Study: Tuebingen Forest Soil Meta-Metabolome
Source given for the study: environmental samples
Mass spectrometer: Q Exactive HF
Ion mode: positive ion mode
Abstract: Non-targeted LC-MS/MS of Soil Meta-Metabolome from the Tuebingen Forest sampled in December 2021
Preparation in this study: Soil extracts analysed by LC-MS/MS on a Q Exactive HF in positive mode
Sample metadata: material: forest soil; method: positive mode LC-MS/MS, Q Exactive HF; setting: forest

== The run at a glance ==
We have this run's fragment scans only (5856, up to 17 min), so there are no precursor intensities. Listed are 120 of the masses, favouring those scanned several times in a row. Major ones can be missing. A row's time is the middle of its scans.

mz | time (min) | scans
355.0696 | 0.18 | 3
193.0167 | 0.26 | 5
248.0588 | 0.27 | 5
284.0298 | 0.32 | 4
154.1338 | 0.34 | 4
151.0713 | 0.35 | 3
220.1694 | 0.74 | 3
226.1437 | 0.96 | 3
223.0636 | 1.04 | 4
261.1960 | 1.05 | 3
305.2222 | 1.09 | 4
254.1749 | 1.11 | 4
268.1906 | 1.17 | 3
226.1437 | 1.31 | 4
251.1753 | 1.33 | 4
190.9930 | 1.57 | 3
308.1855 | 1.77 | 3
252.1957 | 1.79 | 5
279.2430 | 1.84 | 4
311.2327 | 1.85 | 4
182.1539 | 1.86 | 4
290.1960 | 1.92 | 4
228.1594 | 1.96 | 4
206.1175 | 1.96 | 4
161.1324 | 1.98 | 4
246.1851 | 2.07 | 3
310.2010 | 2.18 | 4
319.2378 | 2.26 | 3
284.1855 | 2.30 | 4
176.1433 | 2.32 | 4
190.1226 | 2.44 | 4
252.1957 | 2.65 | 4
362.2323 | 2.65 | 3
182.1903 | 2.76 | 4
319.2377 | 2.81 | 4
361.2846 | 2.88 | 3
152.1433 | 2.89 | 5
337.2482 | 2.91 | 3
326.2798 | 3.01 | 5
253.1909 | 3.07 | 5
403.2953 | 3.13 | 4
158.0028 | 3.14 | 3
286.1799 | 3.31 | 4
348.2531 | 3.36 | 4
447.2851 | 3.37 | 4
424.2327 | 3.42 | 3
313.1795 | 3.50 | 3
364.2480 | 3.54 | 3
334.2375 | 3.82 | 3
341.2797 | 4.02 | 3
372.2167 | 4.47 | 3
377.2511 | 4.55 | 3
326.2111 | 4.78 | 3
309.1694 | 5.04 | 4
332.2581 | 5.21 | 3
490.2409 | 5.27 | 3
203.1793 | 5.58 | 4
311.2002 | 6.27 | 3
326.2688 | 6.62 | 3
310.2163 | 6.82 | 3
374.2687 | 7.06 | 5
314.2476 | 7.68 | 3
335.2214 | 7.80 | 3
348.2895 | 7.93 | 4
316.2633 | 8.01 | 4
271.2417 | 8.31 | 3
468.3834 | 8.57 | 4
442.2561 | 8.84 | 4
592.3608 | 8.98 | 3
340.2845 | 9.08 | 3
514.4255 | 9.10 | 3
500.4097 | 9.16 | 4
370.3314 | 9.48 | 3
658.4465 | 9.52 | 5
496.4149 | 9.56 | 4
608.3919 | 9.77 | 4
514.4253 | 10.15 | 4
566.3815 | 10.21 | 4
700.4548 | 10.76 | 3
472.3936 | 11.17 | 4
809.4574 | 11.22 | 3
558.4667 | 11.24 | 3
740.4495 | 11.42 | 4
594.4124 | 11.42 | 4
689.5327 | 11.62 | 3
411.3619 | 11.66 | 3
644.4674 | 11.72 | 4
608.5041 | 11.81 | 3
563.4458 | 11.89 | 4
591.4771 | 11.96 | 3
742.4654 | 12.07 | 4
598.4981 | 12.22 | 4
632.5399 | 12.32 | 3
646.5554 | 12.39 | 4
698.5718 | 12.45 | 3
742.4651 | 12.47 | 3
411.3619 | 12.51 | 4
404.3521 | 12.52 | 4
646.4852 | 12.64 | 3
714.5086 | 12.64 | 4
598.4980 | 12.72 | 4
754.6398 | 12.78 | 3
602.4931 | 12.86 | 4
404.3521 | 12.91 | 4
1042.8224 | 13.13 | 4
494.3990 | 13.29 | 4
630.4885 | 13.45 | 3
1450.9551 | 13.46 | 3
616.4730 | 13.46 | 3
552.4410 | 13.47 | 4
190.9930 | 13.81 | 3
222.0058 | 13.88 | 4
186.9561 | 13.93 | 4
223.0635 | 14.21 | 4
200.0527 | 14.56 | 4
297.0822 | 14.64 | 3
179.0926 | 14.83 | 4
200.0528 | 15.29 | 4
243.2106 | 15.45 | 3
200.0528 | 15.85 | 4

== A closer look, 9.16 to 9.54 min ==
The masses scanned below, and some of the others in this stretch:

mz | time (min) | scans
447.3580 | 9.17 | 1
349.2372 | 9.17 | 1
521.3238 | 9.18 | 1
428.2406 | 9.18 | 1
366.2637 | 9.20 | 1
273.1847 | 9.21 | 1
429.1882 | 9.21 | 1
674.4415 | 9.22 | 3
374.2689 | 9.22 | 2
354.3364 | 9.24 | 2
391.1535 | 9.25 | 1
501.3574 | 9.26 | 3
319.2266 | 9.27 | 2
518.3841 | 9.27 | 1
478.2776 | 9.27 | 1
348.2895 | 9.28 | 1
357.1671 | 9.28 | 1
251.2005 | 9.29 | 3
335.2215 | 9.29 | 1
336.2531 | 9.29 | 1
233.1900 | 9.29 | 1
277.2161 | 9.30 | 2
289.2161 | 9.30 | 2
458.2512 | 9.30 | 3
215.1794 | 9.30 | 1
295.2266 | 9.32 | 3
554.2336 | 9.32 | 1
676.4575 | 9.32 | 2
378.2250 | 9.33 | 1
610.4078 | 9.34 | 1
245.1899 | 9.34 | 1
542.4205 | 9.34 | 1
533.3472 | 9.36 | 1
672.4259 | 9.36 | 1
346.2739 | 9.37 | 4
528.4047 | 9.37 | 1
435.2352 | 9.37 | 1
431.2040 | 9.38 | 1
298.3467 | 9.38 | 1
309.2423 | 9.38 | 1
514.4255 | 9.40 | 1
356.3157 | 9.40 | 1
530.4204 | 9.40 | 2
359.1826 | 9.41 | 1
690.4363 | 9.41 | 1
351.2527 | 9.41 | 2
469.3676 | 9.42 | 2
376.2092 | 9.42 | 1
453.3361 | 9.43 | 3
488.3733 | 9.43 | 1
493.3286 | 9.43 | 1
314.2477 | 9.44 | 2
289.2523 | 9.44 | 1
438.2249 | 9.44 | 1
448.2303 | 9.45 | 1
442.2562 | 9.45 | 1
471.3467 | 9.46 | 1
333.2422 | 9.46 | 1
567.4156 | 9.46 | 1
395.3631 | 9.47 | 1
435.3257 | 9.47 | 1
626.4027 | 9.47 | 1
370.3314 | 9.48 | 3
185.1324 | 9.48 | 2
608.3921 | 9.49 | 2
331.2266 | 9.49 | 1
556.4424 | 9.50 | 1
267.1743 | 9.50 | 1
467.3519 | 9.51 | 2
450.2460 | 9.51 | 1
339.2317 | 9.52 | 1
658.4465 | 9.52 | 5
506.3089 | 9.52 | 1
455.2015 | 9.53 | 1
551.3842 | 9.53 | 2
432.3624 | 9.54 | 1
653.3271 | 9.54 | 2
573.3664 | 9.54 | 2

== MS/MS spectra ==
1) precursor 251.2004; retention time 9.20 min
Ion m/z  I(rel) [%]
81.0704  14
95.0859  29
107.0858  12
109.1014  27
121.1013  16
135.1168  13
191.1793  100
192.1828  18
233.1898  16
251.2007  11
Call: Likely formula C16H26O2 ([M+H]+, ion C16H27O2+). Confidence 0.97.
Ranked candidates for C16H26O2 [M+H]+:
Sclareolide, CC1(C)CCCC2(C)C1CCC1(C)OC(=O)CC12 38%
CC1CCC2C(C)(C)CCCC23CC(=O)OC13C 4%
CC1CC2C(C)(C)CCCC2(C)C2CC(=O)OC12 4%
CC1CCCC2(C)C1CCC(C)C21CCC(=O)O1 3%
other 51%
Fragment ions:
81.0704: C6H9+ (loss of C10H18O2)
95.0859: C7H11+ (loss of C9H16O2)
107.0858: C8H11+ (loss of C8H16O2)
109.1014: C8H13+ (loss of C8H14O2)
191.1793: C14H23+ (loss of C2H4O2)
233.1898: C16H25O+ (loss of H2O)
251.2007: C16H27O2+ precursor

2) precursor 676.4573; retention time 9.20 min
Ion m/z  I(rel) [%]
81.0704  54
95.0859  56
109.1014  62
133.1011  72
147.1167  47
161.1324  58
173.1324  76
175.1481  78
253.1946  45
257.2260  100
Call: Fragments with one fitting formula: 109.1014 C8H13+, 95.0859 C7H11+, 81.0704 C6H9+. Candidate ion formulas, none certain: C42H62NO6+ 0.35.

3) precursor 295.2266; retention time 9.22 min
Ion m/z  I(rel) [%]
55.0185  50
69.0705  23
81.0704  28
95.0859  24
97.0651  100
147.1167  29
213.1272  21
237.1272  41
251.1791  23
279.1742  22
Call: Likely formula C18H30O3 ([M+H]+, ion C18H31O3+). Confidence 0.71.
Fragment ions:
55.0185: C3H3O+
69.0705: C5H9+
81.0704: C6H9+
95.0859: C7H11+
97.0651: C6H9O+ (loss of C12H22O2)

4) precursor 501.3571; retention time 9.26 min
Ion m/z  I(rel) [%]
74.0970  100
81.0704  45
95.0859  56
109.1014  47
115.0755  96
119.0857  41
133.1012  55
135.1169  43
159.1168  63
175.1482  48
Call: Likely formula C31H48O5 ([M+H]+, ion C31H49O5+). Confidence 0.72.
Fragment ions:
81.0704: C6H9+
95.0859: C7H11+
109.1014: C8H13+
115.0755: C6H11O2+
119.0857: C9H11+
175.1482: C13H19+

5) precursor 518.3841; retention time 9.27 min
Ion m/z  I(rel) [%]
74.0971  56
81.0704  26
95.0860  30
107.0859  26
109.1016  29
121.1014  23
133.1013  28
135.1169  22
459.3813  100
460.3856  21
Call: Elutes with scan 4, and together they fit one molecule, C31H48O5, as [M+H]+ there and [M+NH4]+ here. That would make the ion C31H52NO5+.
Fragment ions:
74.0971: C4H12N+
81.0704: C6H9+
95.0860: C7H11+
107.0859: C8H11+
109.1016: C8H13+

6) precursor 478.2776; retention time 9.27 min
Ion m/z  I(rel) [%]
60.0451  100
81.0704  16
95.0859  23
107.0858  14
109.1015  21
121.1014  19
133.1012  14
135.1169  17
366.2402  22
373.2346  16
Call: Fragments with one fitting formula: 109.1015 C8H13+, 107.0858 C8H11+, 95.0859 C7H11+, 81.0704 C6H9+.

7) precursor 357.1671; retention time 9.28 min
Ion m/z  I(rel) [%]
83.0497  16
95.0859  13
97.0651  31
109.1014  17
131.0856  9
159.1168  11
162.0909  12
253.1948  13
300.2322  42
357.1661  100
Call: Best ion formula, uncertain: C19H26NaO5+. Confidence 0.65.
Fragment ions:
83.0497: C5H7O+
95.0859: C7H11+
97.0651: C6H9O+
109.1014: C8H13+
357.1661: C19H26NaO5+ precursor

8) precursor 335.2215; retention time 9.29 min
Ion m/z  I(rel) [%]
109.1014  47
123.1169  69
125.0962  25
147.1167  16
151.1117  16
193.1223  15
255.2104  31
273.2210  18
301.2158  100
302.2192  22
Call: Likely formula C20H30O4 ([M+H]+, ion C20H31O4+). Confidence 0.85.
Ranked candidates for C20H30O4 [M+H]+:
9,13-Epidioxy-8(14)-abieten-18-oic acid, CC(C)C12C=C3CCC4C(C)(C(=O)O)CCCC4(C)C3(CC1)OO2 12%
CC(C)(OO)C1=CC2=CCC3C(C)(C(=O)O)CCCC3(C)C2CC1 5%
CC(C)C1=CC23CCC4C(C)(C(=O)O)CCCC4(C)C2CC1OO3 4%
other 79%
Fragment ions:
109.1014: C8H13+
125.0962: C8H13O+
151.1117: C10H15O+ (loss of C10H16O3)
193.1223: C12H17O2+ (loss of C8H14O2)
255.2104: C19H27+ (loss of CH4O4)
273.2210: C19H29O+ (loss of CH2O3)

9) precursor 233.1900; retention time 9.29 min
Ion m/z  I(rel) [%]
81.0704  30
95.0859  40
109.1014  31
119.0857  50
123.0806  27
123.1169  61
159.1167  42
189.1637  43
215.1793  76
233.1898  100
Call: Composition C16H25O+; not identified further. Confidence 1.00.
Fragment ions:
81.0704: C6H9+ (loss of C10H16O)
95.0859: C7H11+ (loss of C9H14O)
109.1014: C8H13+ (loss of C8H12O)
119.0857: C9H11+ (loss of C7H14O)
123.0806: C8H11O+ (loss of C8H14)
189.1637: C14H21+ (loss of C2H4O)
215.1793: C16H23+ (loss of H2O)
233.1898: C16H25O+ precursor

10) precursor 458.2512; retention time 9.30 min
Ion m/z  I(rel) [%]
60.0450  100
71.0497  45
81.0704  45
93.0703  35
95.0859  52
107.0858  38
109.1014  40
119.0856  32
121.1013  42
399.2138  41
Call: Best ion formula, uncertain: C24H37NNaO6+. Another ion of the same compound would help confirm this. Confidence 0.73.
Fragment ions:
60.0450: C2H6NO+
71.0497: C4H7O+
81.0704: C6H9+
93.0703: C7H9+
95.0859: C7H11+
107.0858: C8H11+
109.1014: C8H13+
119.0856: C9H11+
399.2138: C22H32NaO5+ (loss of C2H5NO)

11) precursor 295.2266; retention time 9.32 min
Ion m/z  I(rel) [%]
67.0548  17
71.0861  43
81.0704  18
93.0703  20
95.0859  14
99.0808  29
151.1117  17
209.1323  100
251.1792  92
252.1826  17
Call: Composition C18H31O3+; not identified further. Much of the strong signal is not assigned to this ion.

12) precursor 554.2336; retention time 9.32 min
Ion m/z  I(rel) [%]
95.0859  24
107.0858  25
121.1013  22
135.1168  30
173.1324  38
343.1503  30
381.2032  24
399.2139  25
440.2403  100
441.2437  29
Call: Fragments with one fitting formula: 107.0858 C8H11+, 95.0859 C7H11+.

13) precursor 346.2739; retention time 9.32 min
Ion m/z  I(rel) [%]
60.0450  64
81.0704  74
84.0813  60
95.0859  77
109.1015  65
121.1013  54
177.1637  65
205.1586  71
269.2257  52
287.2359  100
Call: Composition C22H36NO2+; not identified further. Confidence 0.99.
Fragment ions:
60.0450: C2H6NO+
81.0704: C6H9+
84.0813: C5H10N+
95.0859: C7H11+
109.1015: C8H13+
177.1637: C13H21+ (loss of C9H15NO2)
205.1586: C14H21O+ (loss of C8H15NO)
269.2257: C20H29+ (loss of C2H7NO2)

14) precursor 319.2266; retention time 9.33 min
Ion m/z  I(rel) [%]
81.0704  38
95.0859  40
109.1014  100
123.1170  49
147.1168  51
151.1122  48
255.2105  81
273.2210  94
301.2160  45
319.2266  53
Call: Composition C20H31O3+; not identified further. Confidence 1.00. Likely class: Prenol lipids.
Fragment ions:
81.0704: C6H9+
95.0859: C7H11+
109.1014: C8H13+
151.1122: C10H15O+ (loss of C10H16O2)
255.2105: C19H27+ (loss of CH2O2 + H2O)
273.2210: C19H29O+ (loss of CH2O2)
301.2160: C20H29O2+ (loss of H2O)
319.2266: C20H31O3+ precursor

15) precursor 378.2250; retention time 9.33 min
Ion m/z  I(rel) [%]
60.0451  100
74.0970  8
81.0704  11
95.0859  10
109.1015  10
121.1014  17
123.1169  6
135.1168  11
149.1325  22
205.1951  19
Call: Fragments with one fitting formula: 109.1015 C8H13+, 95.0859 C7H11+.

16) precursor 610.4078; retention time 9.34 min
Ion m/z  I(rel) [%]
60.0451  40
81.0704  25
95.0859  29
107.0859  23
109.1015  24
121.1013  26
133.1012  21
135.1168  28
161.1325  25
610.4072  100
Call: Fragments with one fitting formula: 109.1015 C8H13+, 107.0859 C8H11+, 95.0859 C7H11+, 81.0704 C6H9+.

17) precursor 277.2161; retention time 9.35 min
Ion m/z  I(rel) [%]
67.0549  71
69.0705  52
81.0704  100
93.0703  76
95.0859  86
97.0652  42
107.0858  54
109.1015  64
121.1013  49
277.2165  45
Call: Comes out with scan 3, and together they fit one molecule, C18H30O3, as [M+H]+ there and [M+H-H2O]+ here. That would make the ion C18H29O2+.
Fragment ions:
67.0549: C5H7+
69.0705: C5H9+
81.0704: C6H9+ (loss of C12H20O2)
93.0703: C7H9+ (loss of C11H20O2)
95.0859: C7H11+ (loss of C11H18O2)
97.0652: C6H9O+ (loss of C12H20O)
107.0858: C8H11+ (loss of C10H18O2)
109.1015: C8H13+ (loss of C10H16O2)
277.2165: C18H29O2+ precursor

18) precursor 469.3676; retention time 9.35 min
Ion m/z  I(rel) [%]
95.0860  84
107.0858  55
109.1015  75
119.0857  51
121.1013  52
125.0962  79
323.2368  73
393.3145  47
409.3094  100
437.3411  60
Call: Composition C31H49O3+; not identified further. Confidence 0.99.
Fragment ions:
95.0860: C7H11+
107.0858: C8H11+
109.1015: C8H13+
119.0857: C9H11+
125.0962: C8H13O+
323.2368: C23H31O+ (loss of C8H18O2)
393.3145: C28H41O+ (loss of C3H8O2)
409.3094: C28H41O2+ (loss of C3H8O)
437.3411: C30H45O2+ (loss of CH4O)

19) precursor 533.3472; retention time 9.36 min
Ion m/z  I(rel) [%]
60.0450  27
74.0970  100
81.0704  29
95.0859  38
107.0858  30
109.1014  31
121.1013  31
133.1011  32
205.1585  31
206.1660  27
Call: Fragments with one fitting formula: 109.1014 C8H13+, 107.0858 C8H11+, 95.0859 C7H11+, 81.0704 C6H9+, 74.0970 C4H12N+.

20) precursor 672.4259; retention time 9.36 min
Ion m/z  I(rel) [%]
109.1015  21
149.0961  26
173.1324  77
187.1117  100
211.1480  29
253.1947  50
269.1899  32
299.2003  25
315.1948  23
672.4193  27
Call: Candidate ion formulas, none certain: C42H58NO6+ 0.56. Under C42H58NO6+: fragments: 315.1948 C20H27O3+, 299.2003 C20H27O2+, 269.1899 C19H25O+, 253.1947 C19H25+, 211.1480 C16H19+, 187.1117 C13H15O+, 149.0961 C10H13O+, 109.1015 C8H13+.

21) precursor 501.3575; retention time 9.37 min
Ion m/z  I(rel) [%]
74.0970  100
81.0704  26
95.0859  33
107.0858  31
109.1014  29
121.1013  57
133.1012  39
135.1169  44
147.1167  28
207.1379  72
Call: Composition C31H49O5+; not identified further. Confidence 1.00.
Fragment ions:
81.0704: C6H9+
95.0859: C7H11+
107.0858: C8H11+
109.1014: C8H13+
207.1379: C13H19O2+

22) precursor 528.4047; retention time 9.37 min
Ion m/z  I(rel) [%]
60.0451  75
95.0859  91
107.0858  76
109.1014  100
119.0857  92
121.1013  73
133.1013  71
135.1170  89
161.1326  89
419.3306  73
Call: Best ion formula, uncertain: C33H54NO4+. Confidence 0.69.
Fragment ions:
60.0451: C2H6NO+
95.0859: C7H11+
107.0858: C8H11+
109.1014: C8H13+
119.0857: C9H11+
419.3306: C30H43O+

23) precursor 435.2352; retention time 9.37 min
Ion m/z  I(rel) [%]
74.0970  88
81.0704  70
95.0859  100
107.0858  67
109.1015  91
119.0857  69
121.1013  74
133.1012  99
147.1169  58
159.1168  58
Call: Best ion formula, uncertain: C22H36NaO7+. Confidence 0.65.
Fragment ions:
81.0704: C6H9+
95.0859: C7H11+
107.0858: C8H11+
109.1015: C8H13+
119.0857: C9H11+

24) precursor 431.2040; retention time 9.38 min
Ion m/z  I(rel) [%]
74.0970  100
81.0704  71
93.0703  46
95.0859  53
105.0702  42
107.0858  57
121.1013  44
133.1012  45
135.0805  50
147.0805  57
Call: Likely formula C22H32O7 ([M+Na]+, ion C22H32NaO7+). Confidence 0.92.
Fragment ions:
81.0704: C6H9+
93.0703: C7H9+
95.0859: C7H11+
105.0702: C8H9+
107.0858: C8H11+
135.0805: C9H11O+
147.0805: C10H11O+

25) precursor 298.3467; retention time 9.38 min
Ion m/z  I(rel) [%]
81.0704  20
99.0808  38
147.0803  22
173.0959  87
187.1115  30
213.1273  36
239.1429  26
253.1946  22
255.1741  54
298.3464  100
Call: Composition C20H44N+; not identified further. This scan alone may not settle the call. Much of the strong signal is not assigned to this ion.

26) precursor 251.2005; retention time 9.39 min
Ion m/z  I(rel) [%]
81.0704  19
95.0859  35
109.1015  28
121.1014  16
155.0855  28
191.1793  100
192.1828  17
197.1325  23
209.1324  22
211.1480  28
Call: Likely formula C16H26O2 ([M+H]+, ion C16H27O2+). Confidence 0.74.
Ranked candidates for C16H26O2 [M+H]+:
Sclareolide, CC1(C)CCCC2(C)C1CCC1(C)OC(=O)CC12 12%
CC1CCC2C(C)(C)CCCC23OC(=O)CC13C 7%
CC1CCC2C(C)(C)CCCC23CC(=O)OC13C 5%
CC1CC2C(C)(C)CCCC2(C)C2CC(=O)OC12 4%
other 72%
Fragment ions:
81.0704: C6H9+ (loss of C10H18O2)
95.0859: C7H11+ (loss of C9H16O2)
109.1015: C8H13+ (loss of C8H14O2)
191.1793: C14H23+ (loss of C2H4O2)

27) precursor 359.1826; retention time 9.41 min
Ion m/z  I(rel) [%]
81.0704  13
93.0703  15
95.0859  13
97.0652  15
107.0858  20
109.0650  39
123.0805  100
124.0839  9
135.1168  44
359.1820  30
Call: Composition C19H28NaO5+; not identified further. Another ion of the same compound would help confirm this. Confidence 0.91.
Fragment ions:
81.0704: C6H9+
93.0703: C7H9+
95.0859: C7H11+
97.0652: C6H9O+
107.0858: C8H11+
109.0650: C7H9O+
123.0805: C8H11O+
359.1820: C19H28NaO5+ precursor

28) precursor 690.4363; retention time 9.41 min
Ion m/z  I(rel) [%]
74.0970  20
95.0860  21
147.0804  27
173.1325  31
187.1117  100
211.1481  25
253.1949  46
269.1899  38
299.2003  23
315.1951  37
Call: Candidate ion formulas, none certain: C42H60NO7+ 0.61. The first would be C42H59NO7 as [M+H]+. Under C42H60NO7+: fragment formulas: 315.1951 C20H27O3+, 299.2003 C20H27O2+, 269.1899 C19H25O+, 253.1949 C19H25+, 211.1481 C16H19+, 187.1117 C13H15O+, 147.0804 C10H11O+, 95.0860 C7H11+, 74.0970 C4H12N+.

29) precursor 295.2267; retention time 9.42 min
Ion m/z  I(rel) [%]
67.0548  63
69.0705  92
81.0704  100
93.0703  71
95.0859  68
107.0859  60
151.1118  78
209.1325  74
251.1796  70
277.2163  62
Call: Likely formula C18H30O3 ([M+H]+, ion C18H31O3+). Confidence 0.78. Likely class: Fatty Acyls.
Fragment ions:
67.0548: C5H7+
69.0705: C5H9+
81.0704: C6H9+
93.0703: C7H9+
95.0859: C7H11+
107.0859: C8H11+ (loss of C10H20O3)
151.1118: C10H15O+ (loss of C8H16O2)
277.2163: C18H29O2+ (loss of H2O)

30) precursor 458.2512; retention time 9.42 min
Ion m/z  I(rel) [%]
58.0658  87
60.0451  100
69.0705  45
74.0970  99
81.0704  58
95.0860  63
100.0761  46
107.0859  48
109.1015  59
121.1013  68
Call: Best ion formula, uncertain: C24H37NNaO6+. Another ion of the same compound would help confirm this. Confidence 0.77.
Fragment ions:
58.0658: C3H8N+
60.0451: C2H6NO+
69.0705: C5H9+
74.0970: C4H12N+
81.0704: C6H9+
95.0860: C7H11+
100.0761: C5H10NO+
107.0859: C8H11+
109.1015: C8H13+

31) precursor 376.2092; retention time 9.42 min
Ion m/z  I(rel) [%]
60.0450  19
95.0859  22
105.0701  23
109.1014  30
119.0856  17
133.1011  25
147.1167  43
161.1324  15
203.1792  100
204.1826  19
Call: Fragments with one fitting formula: 119.0856 C9H11+, 109.1014 C8H13+, 105.0701 C8H9+, 95.0859 C7H11+. Candidate ion formulas, none certain: C25H30NS+ 0.21; C19H31NNaO5+ 0.09.

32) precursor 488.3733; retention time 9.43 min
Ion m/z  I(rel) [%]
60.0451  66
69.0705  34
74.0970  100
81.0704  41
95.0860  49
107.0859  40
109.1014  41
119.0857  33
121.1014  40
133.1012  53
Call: Composition C30H50NO4+; not identified further. Confidence 1.00.
Fragment ions:
69.0705: C5H9+
81.0704: C6H9+
95.0860: C7H11+
107.0859: C8H11+
109.1014: C8H13+
119.0857: C9H11+

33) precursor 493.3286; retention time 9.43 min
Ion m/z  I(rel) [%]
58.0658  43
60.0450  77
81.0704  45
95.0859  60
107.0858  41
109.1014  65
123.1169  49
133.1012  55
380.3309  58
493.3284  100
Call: Fragments with one fitting formula: 109.1014 C8H13+, 107.0858 C8H11+, 95.0859 C7H11+, 81.0704 C6H9+.

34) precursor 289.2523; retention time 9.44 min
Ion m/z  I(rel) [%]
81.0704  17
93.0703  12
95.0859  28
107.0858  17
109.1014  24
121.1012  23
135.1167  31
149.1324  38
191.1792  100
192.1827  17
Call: Composition C20H33O+; not identified further. Confidence 1.00.
Fragment ions:
81.0704: C6H9+
93.0703: C7H9+ (loss of C13H24O)
95.0859: C7H11+ (loss of C13H22O)
107.0858: C8H11+ (loss of C12H22O)
109.1014: C8H13+ (loss of C12H20O)
191.1792: C14H23+ (loss of C6H10O)

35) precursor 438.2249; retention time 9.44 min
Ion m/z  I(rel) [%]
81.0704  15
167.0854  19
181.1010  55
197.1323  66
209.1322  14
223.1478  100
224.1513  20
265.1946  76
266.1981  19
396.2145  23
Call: Best ion formula, uncertain: C24H33NNaO5+. Another ion of the same compound would help confirm this. Confidence 0.72.
Fragment ions:
81.0704: C6H9+
167.0854: C13H11+
181.1010: C14H13+
197.1323: C15H17+
209.1322: C16H17+
223.1478: C17H19+
265.1946: C20H25+ (loss of C4H8NNaO5)
396.2145: C22H31NNaO4+ (loss of C2H2O)

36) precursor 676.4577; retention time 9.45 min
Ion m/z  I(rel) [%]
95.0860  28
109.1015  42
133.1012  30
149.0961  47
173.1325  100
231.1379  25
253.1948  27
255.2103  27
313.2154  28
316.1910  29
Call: Fragments with one fitting formula: 149.0961 C10H13O+, 109.1015 C8H13+, 95.0860 C7H11+. Candidate ion formulas, none certain: C42H62NO6+ 0.24.

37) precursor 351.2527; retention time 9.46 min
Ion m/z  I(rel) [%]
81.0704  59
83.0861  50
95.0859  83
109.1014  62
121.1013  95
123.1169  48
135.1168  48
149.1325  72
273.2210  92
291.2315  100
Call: Likely formula C21H34O4 ([M+H]+, ion C21H35O4+). Confidence 0.95. Likely class: Prenol lipids.
Fragment ions:
81.0704: C6H9+
83.0861: C6H11+
95.0859: C7H11+
109.1014: C8H13+
273.2210: C19H29O+ (loss of C2H6O3)
291.2315: C19H31O2+ (loss of C2H4O2)

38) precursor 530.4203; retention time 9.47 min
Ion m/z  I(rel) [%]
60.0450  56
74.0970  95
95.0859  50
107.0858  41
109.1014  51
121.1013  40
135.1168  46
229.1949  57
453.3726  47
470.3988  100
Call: Composition C33H56NO4+; not identified further. Confidence 0.99.
Fragment ions:
95.0859: C7H11+
107.0858: C8H11+
109.1014: C8H13+
229.1949: C17H25+
453.3726: C31H49O2+ (loss of C2H7NO2)
470.3988: C31H52NO2+ (loss of C2H4O2)

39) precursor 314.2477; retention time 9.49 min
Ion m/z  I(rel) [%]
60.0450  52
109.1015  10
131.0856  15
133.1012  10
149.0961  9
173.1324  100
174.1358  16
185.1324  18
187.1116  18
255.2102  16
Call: Likely formula C21H31NO ([M+H]+, ion C21H32NO+). Confidence 0.83.
Ranked candidates for C21H31NO [M+H]+:
CC(C)c1ccc2c(c1)CCC1C(C)(CNC=O)CCCC21C 7%
CC(=O)NC1(C)CCCC2(C)c3ccc(C(C)C)cc3CCC12 (in silico) 4%
other 89%
Fragment ions:
60.0450: C2H6NO+
109.1015: C8H13+
149.0961: C10H13O+ (loss of C11H19N)
187.1116: C13H15O+ (loss of C8H17N)
255.2102: C19H27+ (loss of C2H5NO)

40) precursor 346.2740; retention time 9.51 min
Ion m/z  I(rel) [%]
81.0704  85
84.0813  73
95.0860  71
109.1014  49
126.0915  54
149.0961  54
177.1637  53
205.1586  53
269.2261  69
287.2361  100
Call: Composition C22H36NO2+; not identified further. Confidence 0.99. Likely class: Prenol lipids.
Fragment ions:
81.0704: C6H9+
84.0813: C5H10N+
95.0860: C7H11+
109.1014: C8H13+
126.0915: C7H12NO+
149.0961: C10H13O+ (loss of C12H23NO)
177.1637: C13H21+ (loss of C9H15NO2)
205.1586: C14H21O+ (loss of C8H15NO)
269.2261: C20H29+ (loss of C2H7NO2)

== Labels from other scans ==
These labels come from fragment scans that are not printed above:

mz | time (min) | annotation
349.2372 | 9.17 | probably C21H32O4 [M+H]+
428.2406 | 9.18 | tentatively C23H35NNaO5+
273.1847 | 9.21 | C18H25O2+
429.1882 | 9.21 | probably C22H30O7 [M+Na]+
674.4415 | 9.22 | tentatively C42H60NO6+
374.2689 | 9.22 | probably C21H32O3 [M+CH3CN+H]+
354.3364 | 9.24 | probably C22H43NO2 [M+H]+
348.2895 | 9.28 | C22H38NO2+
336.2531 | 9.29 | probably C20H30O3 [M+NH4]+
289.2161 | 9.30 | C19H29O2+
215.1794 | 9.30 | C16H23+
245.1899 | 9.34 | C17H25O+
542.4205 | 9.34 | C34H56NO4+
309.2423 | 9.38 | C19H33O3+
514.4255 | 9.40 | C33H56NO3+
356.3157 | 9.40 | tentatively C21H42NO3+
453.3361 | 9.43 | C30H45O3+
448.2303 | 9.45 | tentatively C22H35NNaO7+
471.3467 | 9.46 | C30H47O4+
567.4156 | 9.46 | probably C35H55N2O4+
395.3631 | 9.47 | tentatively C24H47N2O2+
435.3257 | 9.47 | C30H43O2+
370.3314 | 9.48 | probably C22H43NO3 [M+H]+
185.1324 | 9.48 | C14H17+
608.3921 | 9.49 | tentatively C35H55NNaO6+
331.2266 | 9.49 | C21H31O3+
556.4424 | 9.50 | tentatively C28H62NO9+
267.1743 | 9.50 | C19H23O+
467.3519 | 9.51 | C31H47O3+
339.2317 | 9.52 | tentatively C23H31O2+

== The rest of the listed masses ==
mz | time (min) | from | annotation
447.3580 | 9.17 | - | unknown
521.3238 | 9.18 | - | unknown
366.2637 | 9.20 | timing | probably [M+NH4]+ of the molecule that gives 349.2372 (C21H32O4)
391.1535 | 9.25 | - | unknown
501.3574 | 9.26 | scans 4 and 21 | probably C31H48O5 [M+H]+
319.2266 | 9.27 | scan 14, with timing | probably [M+H]+ of the molecule that gives 336.2531 (C20H30O3)
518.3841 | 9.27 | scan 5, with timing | probably [M+NH4]+ of the molecule that gives 501.3574 (C31H48O5)
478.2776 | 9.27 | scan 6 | unknown
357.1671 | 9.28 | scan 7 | tentatively C19H26NaO5+
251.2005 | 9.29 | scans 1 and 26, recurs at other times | probably C16H26O2 [M+H]+ (perhaps background, or a peak's tail)
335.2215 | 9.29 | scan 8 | probably C20H30O4 [M+H]+
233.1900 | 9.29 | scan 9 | C16H25O+
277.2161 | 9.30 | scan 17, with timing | probably [M+H-H2O]+ of the molecule that gives 295.2266 (C18H30O3)
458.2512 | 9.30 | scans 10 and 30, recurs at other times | tentatively C24H37NNaO6+ (perhaps background, or a peak's tail)
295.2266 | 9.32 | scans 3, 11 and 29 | probably C18H30O3 [M+H]+
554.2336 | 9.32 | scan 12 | unknown
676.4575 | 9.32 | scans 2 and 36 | unknown
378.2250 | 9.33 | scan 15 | unknown
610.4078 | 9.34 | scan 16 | unknown
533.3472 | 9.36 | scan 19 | unknown
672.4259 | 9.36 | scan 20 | unknown
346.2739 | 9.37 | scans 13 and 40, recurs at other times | C22H36NO2+ (perhaps background, or a peak's tail)
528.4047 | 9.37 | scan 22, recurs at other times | tentatively C33H54NO4+ (perhaps background, or a peak's tail)
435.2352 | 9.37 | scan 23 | tentatively C22H36NaO7+
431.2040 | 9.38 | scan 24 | probably C22H32O7 [M+Na]+
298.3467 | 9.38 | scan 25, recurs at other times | probably C20H44N+ (the spectrum may be mixed) (perhaps background, or a peak's tail)
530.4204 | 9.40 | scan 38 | C33H56NO4+
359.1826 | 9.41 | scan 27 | probably C19H28NaO5+
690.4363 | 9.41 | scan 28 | unknown
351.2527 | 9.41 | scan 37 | probably C21H34O4 [M+H]+
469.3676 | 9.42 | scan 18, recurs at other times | C31H49O3+ (perhaps background, or a peak's tail)
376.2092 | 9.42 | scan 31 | unknown
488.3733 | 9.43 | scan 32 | C30H50NO4+
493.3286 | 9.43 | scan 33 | unknown
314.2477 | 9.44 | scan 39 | probably C21H31NO [M+H]+
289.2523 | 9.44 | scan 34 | C20H33O+
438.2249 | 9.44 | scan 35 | tentatively C24H33NNaO5+
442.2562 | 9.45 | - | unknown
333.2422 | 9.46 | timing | probably [M+H-H2O]+ of the molecule that gives 351.2527 (C21H34O4)
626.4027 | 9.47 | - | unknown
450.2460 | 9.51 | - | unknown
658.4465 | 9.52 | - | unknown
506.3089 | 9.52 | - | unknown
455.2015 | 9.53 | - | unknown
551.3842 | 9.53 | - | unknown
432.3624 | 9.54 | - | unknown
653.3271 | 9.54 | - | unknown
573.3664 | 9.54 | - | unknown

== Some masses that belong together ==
- At 9.17 min, 2 masses probably come from one molecule, C21H32O4: 349.2372 [M+H]+ and 366.2637 [M+NH4]+.
- At 9.26 min, 2 masses probably come from one molecule, C31H48O5: 501.3574 [M+H]+ and 518.3841 [M+NH4]+.
- At 9.29 min, 2 masses probably come from one molecule, C20H30O3: 336.2531 [M+NH4]+ and 319.2266 [M+H]+.
- At 9.32 min, 2 masses probably come from one molecule, C18H30O3: 295.2266 [M+H]+ and 277.2161 [M+H-H2O]+.
- At 9.41 min, 2 masses probably come from one molecule, C21H34O4: 351.2527 [M+H]+ and 333.2422 [M+H-H2O]+.